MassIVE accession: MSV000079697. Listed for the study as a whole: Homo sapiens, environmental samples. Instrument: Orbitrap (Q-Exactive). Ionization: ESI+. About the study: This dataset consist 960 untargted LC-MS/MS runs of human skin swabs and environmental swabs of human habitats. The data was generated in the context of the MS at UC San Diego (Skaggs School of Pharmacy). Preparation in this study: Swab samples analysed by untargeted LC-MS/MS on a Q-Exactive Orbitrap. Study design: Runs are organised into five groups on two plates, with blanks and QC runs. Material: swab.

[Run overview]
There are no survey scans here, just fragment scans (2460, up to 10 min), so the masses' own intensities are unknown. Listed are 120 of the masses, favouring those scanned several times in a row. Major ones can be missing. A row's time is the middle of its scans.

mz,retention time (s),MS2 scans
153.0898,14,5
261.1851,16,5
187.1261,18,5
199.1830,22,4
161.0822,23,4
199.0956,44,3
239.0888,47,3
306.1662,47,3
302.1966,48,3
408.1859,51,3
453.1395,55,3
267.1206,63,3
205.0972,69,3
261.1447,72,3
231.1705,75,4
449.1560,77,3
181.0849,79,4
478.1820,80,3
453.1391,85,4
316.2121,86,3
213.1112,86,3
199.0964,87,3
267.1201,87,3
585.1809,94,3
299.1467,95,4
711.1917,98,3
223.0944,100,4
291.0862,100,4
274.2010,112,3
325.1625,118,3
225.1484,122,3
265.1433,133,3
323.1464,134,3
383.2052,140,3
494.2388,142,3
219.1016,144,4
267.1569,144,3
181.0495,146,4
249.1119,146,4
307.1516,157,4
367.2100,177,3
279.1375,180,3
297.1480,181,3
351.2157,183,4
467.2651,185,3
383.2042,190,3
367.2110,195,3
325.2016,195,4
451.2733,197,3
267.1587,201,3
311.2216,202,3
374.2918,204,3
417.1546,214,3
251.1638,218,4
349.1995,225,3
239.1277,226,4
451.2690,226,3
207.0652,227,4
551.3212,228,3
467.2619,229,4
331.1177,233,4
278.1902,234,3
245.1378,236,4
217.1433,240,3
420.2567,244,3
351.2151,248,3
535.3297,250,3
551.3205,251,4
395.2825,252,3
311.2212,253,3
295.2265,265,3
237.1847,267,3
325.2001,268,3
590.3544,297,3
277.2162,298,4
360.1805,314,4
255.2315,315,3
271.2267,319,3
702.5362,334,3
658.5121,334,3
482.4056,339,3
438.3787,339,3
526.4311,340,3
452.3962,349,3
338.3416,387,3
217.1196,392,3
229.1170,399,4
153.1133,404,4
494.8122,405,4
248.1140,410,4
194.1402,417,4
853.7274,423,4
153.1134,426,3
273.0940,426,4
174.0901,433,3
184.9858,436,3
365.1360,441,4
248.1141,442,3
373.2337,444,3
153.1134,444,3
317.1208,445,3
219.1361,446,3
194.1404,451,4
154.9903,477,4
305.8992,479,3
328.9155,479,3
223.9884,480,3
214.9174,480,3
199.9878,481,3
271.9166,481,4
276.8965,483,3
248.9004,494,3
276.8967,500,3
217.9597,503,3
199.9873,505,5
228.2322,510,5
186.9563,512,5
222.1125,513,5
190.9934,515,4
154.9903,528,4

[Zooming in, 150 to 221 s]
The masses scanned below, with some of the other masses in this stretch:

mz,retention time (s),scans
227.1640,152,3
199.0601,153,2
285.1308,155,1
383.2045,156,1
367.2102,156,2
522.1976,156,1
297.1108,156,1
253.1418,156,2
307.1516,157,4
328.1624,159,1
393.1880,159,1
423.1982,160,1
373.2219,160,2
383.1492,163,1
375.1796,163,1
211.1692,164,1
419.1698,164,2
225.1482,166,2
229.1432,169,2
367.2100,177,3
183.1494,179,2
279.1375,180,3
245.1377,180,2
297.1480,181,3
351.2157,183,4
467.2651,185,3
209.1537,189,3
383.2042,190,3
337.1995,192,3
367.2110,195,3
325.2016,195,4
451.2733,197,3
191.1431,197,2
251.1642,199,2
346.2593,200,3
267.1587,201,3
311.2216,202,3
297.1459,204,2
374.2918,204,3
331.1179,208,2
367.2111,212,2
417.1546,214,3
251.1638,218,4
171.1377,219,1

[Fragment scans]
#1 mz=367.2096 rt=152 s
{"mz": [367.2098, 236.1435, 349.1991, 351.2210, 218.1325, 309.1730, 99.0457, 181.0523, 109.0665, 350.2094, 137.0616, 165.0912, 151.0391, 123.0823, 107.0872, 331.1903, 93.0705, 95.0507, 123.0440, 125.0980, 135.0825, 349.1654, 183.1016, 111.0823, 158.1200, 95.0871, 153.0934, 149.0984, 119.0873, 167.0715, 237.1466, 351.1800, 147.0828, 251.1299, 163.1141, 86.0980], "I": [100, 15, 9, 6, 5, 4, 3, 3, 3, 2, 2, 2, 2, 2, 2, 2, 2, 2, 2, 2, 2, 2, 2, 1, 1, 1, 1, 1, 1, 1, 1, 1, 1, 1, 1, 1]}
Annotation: Mass differences fit H2O to 349.1991. The ion is C18H32NaO6+. This scan alone may not settle the call.

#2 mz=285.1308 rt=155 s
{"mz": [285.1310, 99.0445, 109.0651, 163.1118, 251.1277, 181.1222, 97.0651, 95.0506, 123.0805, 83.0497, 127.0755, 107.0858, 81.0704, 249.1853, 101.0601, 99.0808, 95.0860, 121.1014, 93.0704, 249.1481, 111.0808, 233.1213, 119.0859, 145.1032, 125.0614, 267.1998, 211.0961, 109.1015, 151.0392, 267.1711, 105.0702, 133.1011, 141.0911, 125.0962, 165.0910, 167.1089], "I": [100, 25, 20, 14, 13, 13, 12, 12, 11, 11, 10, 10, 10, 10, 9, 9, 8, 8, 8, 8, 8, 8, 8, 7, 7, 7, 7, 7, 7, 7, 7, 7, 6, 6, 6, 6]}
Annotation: Best ion formula, uncertain: C12H22NaO6+. This scan alone may not settle the call.

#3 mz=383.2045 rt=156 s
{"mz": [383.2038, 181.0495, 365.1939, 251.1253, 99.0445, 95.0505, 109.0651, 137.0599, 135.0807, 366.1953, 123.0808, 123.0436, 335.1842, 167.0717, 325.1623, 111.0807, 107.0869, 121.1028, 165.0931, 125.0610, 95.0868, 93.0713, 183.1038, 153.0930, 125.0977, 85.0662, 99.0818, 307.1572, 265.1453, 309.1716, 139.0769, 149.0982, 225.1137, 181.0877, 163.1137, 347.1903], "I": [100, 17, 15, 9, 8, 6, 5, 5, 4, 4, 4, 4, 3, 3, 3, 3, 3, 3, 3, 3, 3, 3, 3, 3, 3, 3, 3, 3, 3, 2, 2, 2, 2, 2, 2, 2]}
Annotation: Mass differences fit H2O to 365.1939. Best ion formula, uncertain: C18H32NaO7+.

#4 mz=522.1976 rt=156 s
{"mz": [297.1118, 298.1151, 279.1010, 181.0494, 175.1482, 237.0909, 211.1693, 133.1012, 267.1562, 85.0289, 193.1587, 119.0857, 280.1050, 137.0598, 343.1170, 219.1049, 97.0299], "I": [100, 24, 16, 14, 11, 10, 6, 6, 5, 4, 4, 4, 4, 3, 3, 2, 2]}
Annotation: Best ion formula, uncertain: C25H32NO11+.

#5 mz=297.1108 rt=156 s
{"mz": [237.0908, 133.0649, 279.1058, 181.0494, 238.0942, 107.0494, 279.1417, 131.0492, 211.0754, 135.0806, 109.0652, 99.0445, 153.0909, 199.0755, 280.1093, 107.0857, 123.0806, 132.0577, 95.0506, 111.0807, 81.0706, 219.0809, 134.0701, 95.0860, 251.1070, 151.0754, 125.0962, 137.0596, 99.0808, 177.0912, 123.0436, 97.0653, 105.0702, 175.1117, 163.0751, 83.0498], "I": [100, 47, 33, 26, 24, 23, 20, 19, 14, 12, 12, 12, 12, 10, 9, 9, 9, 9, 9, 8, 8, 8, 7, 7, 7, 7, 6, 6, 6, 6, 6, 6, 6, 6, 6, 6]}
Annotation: Mass differences fit C2H4O2 to 237.0908. Fragment formulas: 237.0908 C16H13O2+, 181.0494 C9H9O4+, 133.0649 C9H9O+, 107.0494 C7H7O+. Best ion formula, uncertain: C18H17O4+.
Structure candidates for C18H16O4 [M+H]+, most likely first: O=C1CCc2ccc(O)c(c2)Oc2ccc(cc2)C=CCO1 38%; none of these 62%

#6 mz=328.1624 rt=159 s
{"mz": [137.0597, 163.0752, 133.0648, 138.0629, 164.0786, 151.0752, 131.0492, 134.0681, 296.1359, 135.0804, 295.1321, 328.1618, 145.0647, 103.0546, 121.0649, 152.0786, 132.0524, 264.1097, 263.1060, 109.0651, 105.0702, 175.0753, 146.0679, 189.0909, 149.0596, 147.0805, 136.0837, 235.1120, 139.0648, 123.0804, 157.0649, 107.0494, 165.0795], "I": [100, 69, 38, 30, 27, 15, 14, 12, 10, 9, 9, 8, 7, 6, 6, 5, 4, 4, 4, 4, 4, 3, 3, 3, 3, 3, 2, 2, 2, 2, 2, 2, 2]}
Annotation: Fragments with one fitting formula: 121.0649 C8H9O+, 103.0546 C8H7+.

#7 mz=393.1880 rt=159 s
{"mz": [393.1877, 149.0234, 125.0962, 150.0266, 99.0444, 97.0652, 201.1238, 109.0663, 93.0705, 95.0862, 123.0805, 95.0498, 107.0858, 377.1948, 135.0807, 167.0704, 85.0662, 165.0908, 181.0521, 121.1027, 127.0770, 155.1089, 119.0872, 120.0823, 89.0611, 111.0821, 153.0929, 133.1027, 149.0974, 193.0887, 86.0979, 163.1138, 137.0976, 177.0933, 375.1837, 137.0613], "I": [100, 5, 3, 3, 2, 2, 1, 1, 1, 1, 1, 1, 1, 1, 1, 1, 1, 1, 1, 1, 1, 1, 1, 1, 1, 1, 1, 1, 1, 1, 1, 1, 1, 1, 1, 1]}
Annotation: Fragments with one fitting formula: 99.0444 C5H7O2+, 97.0652 C6H9O+, 95.0862 C7H11+, 95.0498 C6H7O+, 93.0705 C7H9+.

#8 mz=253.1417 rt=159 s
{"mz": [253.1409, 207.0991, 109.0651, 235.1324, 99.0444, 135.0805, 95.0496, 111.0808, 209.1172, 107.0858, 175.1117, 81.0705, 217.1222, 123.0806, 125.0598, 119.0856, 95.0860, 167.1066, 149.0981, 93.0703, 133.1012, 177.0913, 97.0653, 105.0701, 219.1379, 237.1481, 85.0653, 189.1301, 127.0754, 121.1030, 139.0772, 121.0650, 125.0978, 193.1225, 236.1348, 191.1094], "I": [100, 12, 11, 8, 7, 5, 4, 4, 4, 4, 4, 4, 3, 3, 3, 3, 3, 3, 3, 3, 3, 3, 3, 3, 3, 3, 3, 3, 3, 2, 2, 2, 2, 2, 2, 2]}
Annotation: Mass differences fit H2O to 235.1324, C2H6O to 207.0991. Fragments with one fitting formula: 125.0598 C7H9O2+, 119.0856 C9H11+, 111.0808 C7H11O+, 99.0444 C5H7O2+, 81.0705 C6H9+.

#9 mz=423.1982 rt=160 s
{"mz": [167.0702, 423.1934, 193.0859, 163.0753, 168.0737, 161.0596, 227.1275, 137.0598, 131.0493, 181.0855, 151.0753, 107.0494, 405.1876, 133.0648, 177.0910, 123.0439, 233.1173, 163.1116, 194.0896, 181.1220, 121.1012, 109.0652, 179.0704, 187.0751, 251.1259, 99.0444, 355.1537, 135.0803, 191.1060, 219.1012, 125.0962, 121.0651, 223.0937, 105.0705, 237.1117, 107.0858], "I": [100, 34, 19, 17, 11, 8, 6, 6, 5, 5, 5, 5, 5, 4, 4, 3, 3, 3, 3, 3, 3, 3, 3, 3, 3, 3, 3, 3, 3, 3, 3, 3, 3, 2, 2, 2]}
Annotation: Ranked ion formulas (unconfirmed): C17H31N2O10+ 0.48.

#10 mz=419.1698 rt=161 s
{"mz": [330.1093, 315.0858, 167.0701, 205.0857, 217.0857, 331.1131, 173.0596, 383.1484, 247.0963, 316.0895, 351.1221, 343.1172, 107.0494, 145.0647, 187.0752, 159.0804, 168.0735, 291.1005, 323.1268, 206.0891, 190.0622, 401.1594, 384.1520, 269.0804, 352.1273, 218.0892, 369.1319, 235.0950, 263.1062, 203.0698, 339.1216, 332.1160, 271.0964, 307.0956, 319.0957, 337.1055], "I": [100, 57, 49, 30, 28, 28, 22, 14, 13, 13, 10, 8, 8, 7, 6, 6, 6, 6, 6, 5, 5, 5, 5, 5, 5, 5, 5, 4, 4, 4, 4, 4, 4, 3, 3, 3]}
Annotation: Mass differences fit 2 H2O to 383.1484. Likely syringaresinol, COc1cc(C2OCC3C(c4cc(OC)c(O)c(OC)c4)OCC23)cc(OC)c1O or a close isomer (C22H26O8, [M+H]+).
Structure candidates for C22H26O8 [M+H]+, most likely first: syringaresinol, COc1cc(C2OCC3C(c4cc(OC)c(O)c(OC)c4)OCC23)cc(OC)c1O 44%; none of these 56%

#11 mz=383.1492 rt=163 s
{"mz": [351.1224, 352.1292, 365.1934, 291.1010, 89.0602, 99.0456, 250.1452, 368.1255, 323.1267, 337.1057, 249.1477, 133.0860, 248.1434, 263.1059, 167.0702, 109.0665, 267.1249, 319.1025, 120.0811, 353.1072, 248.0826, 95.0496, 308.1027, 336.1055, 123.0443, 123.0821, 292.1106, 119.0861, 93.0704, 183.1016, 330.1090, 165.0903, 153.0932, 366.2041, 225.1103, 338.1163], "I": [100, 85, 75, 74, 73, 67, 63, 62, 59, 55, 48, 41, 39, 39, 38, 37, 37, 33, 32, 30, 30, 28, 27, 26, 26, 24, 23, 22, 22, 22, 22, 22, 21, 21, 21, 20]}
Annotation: Mass differences fit CH4O to 351.1224. Fragments with one fitting formula: 133.0860 C6H13O3+, 123.0443 C7H7O2+, 120.0811 C8H10N+, 95.0496 C6H7O+, 89.0602 C4H9O2+. Often a marker: 133.0860 (polyethylene glycol unit), 120.0811 (phenylalanine immonium), 89.0602 (polyethylene glycol unit); isomers are possible.

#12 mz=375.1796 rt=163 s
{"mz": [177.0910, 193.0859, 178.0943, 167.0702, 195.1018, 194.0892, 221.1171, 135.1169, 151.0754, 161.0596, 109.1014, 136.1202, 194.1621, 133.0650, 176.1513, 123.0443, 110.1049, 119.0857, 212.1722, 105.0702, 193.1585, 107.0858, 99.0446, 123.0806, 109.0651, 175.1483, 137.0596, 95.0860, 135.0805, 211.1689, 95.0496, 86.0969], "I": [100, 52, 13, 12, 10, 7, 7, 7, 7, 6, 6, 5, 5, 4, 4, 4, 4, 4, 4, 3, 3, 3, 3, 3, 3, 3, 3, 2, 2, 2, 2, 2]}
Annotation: Ion C21H27O6+, likely [M+H]+ of C21H26O6; structure open.
Structure candidates for C21H26O6 [M+H]+, most likely first: Hexahydrocurcumin, COc1cc(CCC(=O)CC(O)CCc2ccc(O)c(OC)c2)ccc1O 5%; CC=Cc1cc(OC)c(O)c(C(CO)Cc2cc(OC)c(O)c(OC)c2)c1 4%; COc1cc(C2Oc3c(OC)cc(CCCO)cc3C2C)cc(OC)c1O (in silico) 4%; none of these 87%

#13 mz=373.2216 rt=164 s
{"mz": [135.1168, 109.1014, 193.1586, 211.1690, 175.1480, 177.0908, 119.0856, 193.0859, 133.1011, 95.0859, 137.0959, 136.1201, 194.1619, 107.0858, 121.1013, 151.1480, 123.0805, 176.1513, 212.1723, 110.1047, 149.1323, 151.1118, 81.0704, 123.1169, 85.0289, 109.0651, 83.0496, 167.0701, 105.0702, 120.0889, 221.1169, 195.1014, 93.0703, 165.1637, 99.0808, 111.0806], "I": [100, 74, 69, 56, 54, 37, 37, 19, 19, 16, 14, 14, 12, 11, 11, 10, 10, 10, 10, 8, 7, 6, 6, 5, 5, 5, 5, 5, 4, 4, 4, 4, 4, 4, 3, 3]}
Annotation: Mass differences fit C6H10O5 to 211.1690, C6H12O6 to 193.1586. Ion C19H33O7+, likely [M+H]+ of C19H32O7; structure open. Class: Fatty Acyls.
Structure candidates for C19H32O7 [M+H]+, most likely first: CC1=CC(=O)CC(C)(C)C1CCC(C)OC1OC(CO)C(O)C(O)C1O 12%; none of these 88%

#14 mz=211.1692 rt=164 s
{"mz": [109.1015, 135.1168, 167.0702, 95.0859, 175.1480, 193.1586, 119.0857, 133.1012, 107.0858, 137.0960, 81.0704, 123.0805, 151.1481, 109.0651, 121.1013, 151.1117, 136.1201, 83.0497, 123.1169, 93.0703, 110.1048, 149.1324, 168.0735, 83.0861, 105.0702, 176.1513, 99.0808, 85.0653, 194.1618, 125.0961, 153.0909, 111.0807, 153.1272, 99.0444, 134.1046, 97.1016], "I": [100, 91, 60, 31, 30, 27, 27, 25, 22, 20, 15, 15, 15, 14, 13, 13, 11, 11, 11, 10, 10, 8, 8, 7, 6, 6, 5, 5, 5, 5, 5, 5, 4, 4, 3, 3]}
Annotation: Mass differences fit H2O to 193.1586, 2 H2O to 175.1480, C2H4O2 to 151.1481. Assigned product ions: 135.1168 C10H15+, 109.1015 C8H13+, 95.0859 C7H11+. Ion C13H23O2+, likely [M+H]+ of C13H22O2; structure open.

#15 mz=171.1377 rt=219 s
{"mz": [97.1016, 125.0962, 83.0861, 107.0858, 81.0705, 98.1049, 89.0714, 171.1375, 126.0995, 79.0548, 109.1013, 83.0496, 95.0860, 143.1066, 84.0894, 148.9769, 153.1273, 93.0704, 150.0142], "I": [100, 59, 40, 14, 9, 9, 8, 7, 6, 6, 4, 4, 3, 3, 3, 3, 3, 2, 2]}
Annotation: Tentatively the lipid FA 8:1 ethyl ester (C10H18O2, [M+H]+).

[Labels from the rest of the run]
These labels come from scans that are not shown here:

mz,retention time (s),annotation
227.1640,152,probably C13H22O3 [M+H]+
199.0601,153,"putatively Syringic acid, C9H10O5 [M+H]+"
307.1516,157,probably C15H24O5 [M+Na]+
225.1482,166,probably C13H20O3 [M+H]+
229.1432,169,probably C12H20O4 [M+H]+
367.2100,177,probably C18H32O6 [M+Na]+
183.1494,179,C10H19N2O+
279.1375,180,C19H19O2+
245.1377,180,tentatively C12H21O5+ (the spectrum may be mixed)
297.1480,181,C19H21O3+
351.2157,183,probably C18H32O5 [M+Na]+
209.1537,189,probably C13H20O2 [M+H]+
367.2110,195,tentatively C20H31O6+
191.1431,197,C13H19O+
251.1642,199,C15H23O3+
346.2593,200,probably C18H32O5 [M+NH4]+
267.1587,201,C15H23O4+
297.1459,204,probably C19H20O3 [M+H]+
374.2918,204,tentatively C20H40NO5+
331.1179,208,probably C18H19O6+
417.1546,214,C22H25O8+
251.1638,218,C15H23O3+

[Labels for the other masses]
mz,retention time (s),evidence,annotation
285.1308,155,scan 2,tentatively C12H22NaO6+
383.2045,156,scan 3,tentatively C18H32NaO7+
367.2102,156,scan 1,probably C18H32NaO6+
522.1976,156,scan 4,tentatively C25H32NO11+
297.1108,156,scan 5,tentatively C18H17O4+
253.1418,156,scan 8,unlabelled
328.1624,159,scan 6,unlabelled
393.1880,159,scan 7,unlabelled
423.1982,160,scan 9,unlabelled
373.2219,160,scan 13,probably C19H32O7 [M+H]+
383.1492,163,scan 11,unlabelled
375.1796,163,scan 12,probably C21H26O6 [M+H]+
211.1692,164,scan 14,probably C13H22O2 [M+H]+
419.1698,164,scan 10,"likely syringaresinol or an isomer, C22H26O8 [M+H]+"
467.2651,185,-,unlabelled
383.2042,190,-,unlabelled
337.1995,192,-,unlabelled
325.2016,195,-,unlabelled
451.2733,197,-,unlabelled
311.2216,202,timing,probably [M+H-H2O]+ of the molecule that gives 346.2593 (C18H32O5)
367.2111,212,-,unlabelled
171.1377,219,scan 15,"tentatively FA 8:1 ethyl ester, C10H18O2 [M+H]+"

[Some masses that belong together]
- At 200 s, 2 masses probably come from one molecule, C18H32O5: 346.2593 [M+NH4]+ and 311.2216 [M+H-H2O]+.